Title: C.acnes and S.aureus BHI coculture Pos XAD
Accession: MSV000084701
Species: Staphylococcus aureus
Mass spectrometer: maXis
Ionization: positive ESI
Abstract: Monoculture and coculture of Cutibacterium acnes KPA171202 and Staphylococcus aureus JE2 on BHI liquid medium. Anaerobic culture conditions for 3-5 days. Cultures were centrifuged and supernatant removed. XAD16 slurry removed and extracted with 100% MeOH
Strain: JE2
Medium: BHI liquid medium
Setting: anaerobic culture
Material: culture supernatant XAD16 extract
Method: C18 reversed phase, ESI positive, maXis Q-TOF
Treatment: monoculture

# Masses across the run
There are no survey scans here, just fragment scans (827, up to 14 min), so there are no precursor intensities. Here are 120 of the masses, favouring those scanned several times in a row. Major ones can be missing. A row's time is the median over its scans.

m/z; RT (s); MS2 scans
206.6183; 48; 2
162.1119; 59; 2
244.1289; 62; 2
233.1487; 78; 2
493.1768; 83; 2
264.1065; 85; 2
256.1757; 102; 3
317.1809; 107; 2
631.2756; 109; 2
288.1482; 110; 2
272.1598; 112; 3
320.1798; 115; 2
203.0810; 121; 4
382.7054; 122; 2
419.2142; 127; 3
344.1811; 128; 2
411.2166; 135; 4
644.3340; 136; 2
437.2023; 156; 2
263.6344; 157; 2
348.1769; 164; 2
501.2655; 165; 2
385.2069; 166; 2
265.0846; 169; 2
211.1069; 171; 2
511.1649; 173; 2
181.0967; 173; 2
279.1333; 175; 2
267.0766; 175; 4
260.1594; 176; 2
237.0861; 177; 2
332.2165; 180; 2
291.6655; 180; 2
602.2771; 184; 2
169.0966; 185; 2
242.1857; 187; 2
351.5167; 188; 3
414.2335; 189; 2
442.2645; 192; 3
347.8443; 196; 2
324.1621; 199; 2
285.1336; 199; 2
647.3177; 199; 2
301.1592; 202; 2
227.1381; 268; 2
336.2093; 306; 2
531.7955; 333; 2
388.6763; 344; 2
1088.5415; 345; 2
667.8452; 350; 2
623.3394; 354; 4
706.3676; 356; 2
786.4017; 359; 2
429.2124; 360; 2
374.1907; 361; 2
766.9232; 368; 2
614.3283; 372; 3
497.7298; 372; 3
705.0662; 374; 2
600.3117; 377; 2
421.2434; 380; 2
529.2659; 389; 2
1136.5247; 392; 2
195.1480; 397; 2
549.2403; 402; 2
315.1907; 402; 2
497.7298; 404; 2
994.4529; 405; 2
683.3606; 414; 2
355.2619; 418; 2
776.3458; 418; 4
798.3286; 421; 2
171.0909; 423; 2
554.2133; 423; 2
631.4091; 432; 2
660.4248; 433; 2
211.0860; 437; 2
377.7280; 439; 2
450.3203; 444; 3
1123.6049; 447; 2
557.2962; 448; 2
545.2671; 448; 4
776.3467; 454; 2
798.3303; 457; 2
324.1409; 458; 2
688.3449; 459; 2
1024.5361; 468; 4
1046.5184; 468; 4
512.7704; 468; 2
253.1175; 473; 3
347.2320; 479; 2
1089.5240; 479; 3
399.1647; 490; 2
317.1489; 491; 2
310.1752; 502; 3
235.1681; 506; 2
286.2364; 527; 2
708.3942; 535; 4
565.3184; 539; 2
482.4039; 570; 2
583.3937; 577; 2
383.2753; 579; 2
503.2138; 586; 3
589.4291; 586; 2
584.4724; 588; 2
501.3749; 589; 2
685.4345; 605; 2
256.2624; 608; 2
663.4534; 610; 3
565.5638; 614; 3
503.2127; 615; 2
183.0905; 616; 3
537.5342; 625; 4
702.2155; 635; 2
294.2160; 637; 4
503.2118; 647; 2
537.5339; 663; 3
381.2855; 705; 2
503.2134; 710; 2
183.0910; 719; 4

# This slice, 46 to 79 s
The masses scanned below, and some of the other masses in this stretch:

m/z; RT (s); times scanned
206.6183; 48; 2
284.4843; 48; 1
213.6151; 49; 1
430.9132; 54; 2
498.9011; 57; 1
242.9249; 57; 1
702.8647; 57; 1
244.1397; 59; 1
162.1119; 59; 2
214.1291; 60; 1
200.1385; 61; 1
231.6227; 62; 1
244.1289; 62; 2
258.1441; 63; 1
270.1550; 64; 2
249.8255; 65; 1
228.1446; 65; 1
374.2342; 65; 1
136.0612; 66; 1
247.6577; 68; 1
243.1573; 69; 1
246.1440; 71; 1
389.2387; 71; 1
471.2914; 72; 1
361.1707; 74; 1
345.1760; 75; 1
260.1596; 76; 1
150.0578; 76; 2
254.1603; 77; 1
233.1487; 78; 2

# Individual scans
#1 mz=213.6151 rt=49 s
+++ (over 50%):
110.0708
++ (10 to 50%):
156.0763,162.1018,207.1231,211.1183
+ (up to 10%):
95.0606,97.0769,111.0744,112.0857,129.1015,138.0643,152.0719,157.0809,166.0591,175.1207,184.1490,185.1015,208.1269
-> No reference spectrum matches. No confident formula.

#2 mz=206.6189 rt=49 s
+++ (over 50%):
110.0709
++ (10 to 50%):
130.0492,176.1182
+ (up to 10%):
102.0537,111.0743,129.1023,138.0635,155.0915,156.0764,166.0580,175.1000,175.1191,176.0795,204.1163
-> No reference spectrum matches. No confident formula.

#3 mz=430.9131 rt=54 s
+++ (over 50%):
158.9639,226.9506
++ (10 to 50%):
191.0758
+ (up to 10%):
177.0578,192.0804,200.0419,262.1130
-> Likely salt cluster ion.

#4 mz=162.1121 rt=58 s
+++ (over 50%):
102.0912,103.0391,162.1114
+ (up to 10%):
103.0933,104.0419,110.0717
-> Ion formula C7H16NO3+; adduct and structure open. Class: Organonitrogen compounds.
Fragment ions: 102.0912: C5H12NO+ (loss of C2H4O2); 103.0391: C4H7O3+ (loss of C3H9N); 162.1114: C7H16NO3+ precursor

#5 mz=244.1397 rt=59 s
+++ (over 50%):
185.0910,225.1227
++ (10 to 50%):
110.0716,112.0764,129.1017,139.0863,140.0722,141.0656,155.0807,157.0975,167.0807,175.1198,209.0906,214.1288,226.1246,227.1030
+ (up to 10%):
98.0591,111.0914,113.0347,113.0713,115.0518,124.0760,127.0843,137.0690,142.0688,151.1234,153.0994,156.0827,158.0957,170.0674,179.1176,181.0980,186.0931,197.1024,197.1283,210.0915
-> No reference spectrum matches. No confident formula. Neutral losses: CH2O to 214.1288. By mass alone: 139.0863 C7H11N2O+, 113.0713 C5H9N2O+, 111.0914 C6H11N2+.

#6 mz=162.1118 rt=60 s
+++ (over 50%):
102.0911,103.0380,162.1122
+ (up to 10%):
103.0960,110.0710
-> C7H16NO3+; most likely C7H16NO3 as [M]+. No structure assigned. A better scan would help confirm this.
Fragment ions: 102.0911: C5H12NO+ (loss of C2H4O2); 103.0380: C4H7O3+ (loss of C3H9N); 162.1122: C7H16NO3+ precursor
Structure candidates for C7H16NO3 [M]+, most likely first: CC(=O)OC(O)C[N+](C)(C)C (in silico) (0.12); Carnitine, C[N+](C)(C)CC(O)CC(=O)O (0.10); (2-hydroxy-3-methoxy-3-oxopropyl)-trimethylazanium, COC(=O)C(O)C[N+](C)(C)C (0.06); not listed (0.72)

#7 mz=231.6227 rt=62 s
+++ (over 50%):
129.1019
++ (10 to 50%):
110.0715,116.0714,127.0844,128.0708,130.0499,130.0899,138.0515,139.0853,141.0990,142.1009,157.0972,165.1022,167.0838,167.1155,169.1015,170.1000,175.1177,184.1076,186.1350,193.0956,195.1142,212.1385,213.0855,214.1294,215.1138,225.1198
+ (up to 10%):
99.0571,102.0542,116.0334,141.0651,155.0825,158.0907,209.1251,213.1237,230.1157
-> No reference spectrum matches. No confident formula.

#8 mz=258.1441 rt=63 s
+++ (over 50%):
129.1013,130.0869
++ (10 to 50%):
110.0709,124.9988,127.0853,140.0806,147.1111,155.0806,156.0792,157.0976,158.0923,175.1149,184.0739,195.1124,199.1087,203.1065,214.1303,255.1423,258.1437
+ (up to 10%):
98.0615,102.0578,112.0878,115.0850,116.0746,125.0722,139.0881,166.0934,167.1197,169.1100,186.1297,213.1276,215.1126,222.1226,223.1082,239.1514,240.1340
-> Best ion formula, uncertain: C11H20N3O4+. Class: Carboxylic acids and derivatives. A better scan would help confirm this.
Fragment ions: 110.0709: C5H8N3+; 127.0853: C6H11N2O+; 129.1013: C6H13N2O+; 140.0806: C6H10N3O+; 155.0806: C7H11N2O2+; 157.0976: C7H13N2O2+; 158.0923: C6H12N3O2+; 195.1124: C10H15N2O2+ (loss of CH5NO2); 222.1226: C11H16N3O2+ (loss of 2 H2O); 223.1082: C11H15N2O3+ (loss of H2O + NH3); 240.1340: C11H18N3O3+ (loss of H2O); 258.1437: C11H20N3O4+ precursor
Structure candidates for C11H19N3O4 [M+H]+, most likely first: PyroGlu-Lys, NCCCCC(NC(=O)C1CCC(=O)N1)C(=O)O (0.19); not listed (0.81)

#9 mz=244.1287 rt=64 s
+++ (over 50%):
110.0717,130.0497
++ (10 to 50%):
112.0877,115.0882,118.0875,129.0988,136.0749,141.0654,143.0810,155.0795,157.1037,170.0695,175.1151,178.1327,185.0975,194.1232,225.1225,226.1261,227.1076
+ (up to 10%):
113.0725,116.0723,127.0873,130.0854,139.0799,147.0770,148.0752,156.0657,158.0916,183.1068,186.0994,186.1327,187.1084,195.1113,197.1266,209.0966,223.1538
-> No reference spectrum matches. No confident formula. Neutral losses: C5H8O4 to 112.0877. By mass alone: 158.0916 C6H12N3O2+, 156.0657 C7H10NO3+, 143.0810 C6H11N2O2+, 130.0497 C5H8NO3+.

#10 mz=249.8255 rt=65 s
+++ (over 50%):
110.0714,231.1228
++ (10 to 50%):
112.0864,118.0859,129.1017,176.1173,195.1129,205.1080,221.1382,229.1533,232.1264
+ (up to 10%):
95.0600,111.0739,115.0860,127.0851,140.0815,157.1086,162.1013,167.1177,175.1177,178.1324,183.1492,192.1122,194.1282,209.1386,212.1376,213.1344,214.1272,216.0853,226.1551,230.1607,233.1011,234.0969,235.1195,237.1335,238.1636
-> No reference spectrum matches. No confident formula.

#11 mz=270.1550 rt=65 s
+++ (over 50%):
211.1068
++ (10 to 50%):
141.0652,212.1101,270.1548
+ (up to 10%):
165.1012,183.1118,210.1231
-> C11H20N5O3+; most likely C11H19N5O3 as [M+H]+. No structure assigned. Class: Carboxylic acids and derivatives.
Fragment ions: 141.0652: C6H9N2O2+; 165.1012: C9H13N2O+; 183.1118: C9H15N2O2+ (loss of C2H5N3O); 210.1231: C10H16N3O2+ (loss of CH4N2O); 211.1068: C10H15N2O3+ (loss of CH5N3); 270.1548: C11H20N5O3+ precursor
Structure candidates for C11H19N5O3 [M+H]+, most likely first: N=C(N)NCCCC1NC(=O)C2CC(O)CN2C1=O (in silico) (0.15); NC(N)=NCCCC1NC2CCC(C(=O)O)N2C1=O (in silico) (0.03); not listed (0.82)

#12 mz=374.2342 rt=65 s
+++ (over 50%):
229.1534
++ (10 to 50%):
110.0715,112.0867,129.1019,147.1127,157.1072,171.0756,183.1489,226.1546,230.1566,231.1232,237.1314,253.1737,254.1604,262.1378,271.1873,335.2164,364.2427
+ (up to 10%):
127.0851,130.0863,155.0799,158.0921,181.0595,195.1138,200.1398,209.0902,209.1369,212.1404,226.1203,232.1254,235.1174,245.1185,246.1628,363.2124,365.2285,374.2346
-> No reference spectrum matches. No confident formula. By mass alone: 171.0756 C7H11N2O3+, 157.1072 C6H13N4O+, 130.0863 C6H12NO2+.

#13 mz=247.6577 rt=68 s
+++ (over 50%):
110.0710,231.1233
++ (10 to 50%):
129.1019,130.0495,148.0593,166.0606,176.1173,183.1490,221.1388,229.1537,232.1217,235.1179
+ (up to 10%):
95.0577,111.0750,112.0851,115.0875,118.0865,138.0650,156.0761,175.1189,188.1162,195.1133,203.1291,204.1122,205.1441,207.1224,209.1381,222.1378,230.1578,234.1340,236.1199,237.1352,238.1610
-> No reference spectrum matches. No confident formula.

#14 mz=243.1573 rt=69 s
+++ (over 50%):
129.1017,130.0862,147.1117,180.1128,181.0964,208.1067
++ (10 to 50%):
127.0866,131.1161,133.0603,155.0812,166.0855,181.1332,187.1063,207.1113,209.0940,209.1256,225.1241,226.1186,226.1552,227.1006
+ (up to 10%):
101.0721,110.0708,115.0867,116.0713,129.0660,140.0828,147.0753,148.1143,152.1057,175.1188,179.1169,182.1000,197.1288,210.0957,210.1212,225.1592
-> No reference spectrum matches. No confident formula.

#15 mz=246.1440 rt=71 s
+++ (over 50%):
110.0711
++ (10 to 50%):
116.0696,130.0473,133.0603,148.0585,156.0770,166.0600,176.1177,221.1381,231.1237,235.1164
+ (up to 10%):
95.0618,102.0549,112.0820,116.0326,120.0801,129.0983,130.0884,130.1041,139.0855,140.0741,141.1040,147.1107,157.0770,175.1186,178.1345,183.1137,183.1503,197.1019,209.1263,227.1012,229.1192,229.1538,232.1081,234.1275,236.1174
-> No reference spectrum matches. No confident formula. By mass alone: 116.0696 C5H10NO2+, 102.0549 C4H8NO2+.

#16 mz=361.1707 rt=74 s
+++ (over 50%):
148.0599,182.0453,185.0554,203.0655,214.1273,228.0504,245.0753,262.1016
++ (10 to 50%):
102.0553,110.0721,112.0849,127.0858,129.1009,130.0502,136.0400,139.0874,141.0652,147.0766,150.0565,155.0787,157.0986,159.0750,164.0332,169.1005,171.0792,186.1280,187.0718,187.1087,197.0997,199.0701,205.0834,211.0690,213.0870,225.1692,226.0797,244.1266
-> C14H25N4O7+; most likely C14H24N4O7 as [M+H]+. No structure assigned.
Fragment ions: 102.0553: C4H8NO2+; 127.0858: C6H11N2O+; 129.1009: C6H13N2O+; 130.0502: C5H8NO3+; 141.0652: C6H9N2O2+; 147.0766: C5H11N2O3+; 148.0599: C5H10NO4+; 159.0750: C6H11N2O3+; 164.0332: C8H6NO3+; 171.0792: C12H11O+; 185.0554: C7H9N2O4+; 186.1280: C13H16N+; 187.1087: C11H13N3+•; 199.0701: C8H11N2O4+; 203.0655: C7H11N2O5+; 213.0870: C9H13N2O4+; 225.1692: C11H21N4O+; 228.0504: C9H10NO6+; 245.0753: C9H13N2O6+; 262.1016: C9H16N3O6+ (loss of C5H9NO)
Structure candidates for C14H24N4O7 [M+H]+, most likely first: Val-Asn-Glu, CC(C)C(N)C(=O)NC(CC(N)=O)C(=O)NC(CCC(=O)O)C(=O)O (0.51); Val-Asp-Gln, CC(C)C(N)C(=O)NC(CC(=O)O)C(=O)NC(CCC(N)=O)C(=O)O (0.06); not listed (0.43)

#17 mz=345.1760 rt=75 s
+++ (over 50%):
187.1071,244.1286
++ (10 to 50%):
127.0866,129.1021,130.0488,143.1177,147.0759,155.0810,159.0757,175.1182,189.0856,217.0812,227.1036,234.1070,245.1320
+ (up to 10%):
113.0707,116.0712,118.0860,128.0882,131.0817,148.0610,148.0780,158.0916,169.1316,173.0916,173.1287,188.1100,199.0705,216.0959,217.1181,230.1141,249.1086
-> C14H25N4O6+; most likely C14H24N4O6 as [M+H]+. No structure assigned.
Fragment ions: 127.0866: C6H11N2O+; 129.1021: C6H13N2O+; 130.0488: C5H8NO3+; 131.0817: C5H11N2O2+; 143.1177: C7H15N2O+; 147.0759: C5H11N2O3+; 155.0810: C7H11N2O2+; 159.0757: C6H11N2O3+; 173.0916: C7H13N2O3+; 173.1287: C8H17N2O2+; 175.1182: C6H15N4O2+; 187.1071: C8H15N2O3+; 189.0856: C7H13N2O4+; 199.0705: C8H11N2O4+; 216.0959: C8H14N3O4+; 217.0812: C8H13N2O5+; 217.1181: C9H17N2O4+; 227.1036: C13H13N3O+•; 234.1070: C8H16N3O5+; 244.1286: C10H18N3O4+

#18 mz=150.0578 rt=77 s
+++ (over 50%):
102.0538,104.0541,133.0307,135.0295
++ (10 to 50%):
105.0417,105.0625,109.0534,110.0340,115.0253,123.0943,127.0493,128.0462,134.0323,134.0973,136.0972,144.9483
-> Best ion formula, uncertain: C5H12NO2S+. The call may need more than this one scan. Some main peaks are unassigned, so the spectrum may be mixed.

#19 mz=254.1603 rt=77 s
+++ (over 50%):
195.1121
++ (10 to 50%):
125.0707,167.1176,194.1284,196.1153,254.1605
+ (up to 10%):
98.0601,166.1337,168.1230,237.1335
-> Tentatively Verpacamide A, NC(N)=NCCCC1NC(=O)C2CCCN2C1=O or a related isomer (C11H19N5O2, [M+H]+). Class: Carboxylic acids and derivatives.
Fragment ions: 98.0601: C5H8NO+; 125.0707: C6H9N2O+; 166.1337: C9H16N3+ (loss of C2H4N2O2); 167.1176: C9H15N2O+ (loss of C2H5N3O); 194.1284: C10H16N3O+ (loss of CH4N2O); 195.1121: C10H15N2O2+ (loss of CH5N3); 254.1605: C11H20N5O2+ precursor

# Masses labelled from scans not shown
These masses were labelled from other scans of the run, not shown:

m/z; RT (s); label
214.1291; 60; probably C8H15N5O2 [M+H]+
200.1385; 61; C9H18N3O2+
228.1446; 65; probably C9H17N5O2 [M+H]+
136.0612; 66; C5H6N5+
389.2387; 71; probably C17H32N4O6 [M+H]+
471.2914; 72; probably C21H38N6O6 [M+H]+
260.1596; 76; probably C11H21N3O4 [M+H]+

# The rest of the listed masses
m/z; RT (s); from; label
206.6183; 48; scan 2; unknown
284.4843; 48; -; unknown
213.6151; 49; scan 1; unknown
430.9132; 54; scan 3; probably a salt cluster ion
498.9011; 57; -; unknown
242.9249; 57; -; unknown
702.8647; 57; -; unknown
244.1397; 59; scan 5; unknown
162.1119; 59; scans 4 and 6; probably C7H16NO3 [M]+
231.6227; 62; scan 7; unknown
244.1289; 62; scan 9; unknown
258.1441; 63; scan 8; tentatively C11H20N3O4+
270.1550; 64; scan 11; probably C11H19N5O3 [M+H]+
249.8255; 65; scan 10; unknown
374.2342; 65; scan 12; unknown
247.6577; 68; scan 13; unknown
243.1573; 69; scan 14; unknown
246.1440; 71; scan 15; unknown
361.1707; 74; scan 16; probably C14H24N4O7 [M+H]+
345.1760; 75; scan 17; probably C14H24N4O6 [M+H]+
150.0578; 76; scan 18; tentatively C5H12NO2S+ (the spectrum may be mixed)
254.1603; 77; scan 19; tentatively Verpacamide A or an isomer, C11H19N5O2 [M+H]+
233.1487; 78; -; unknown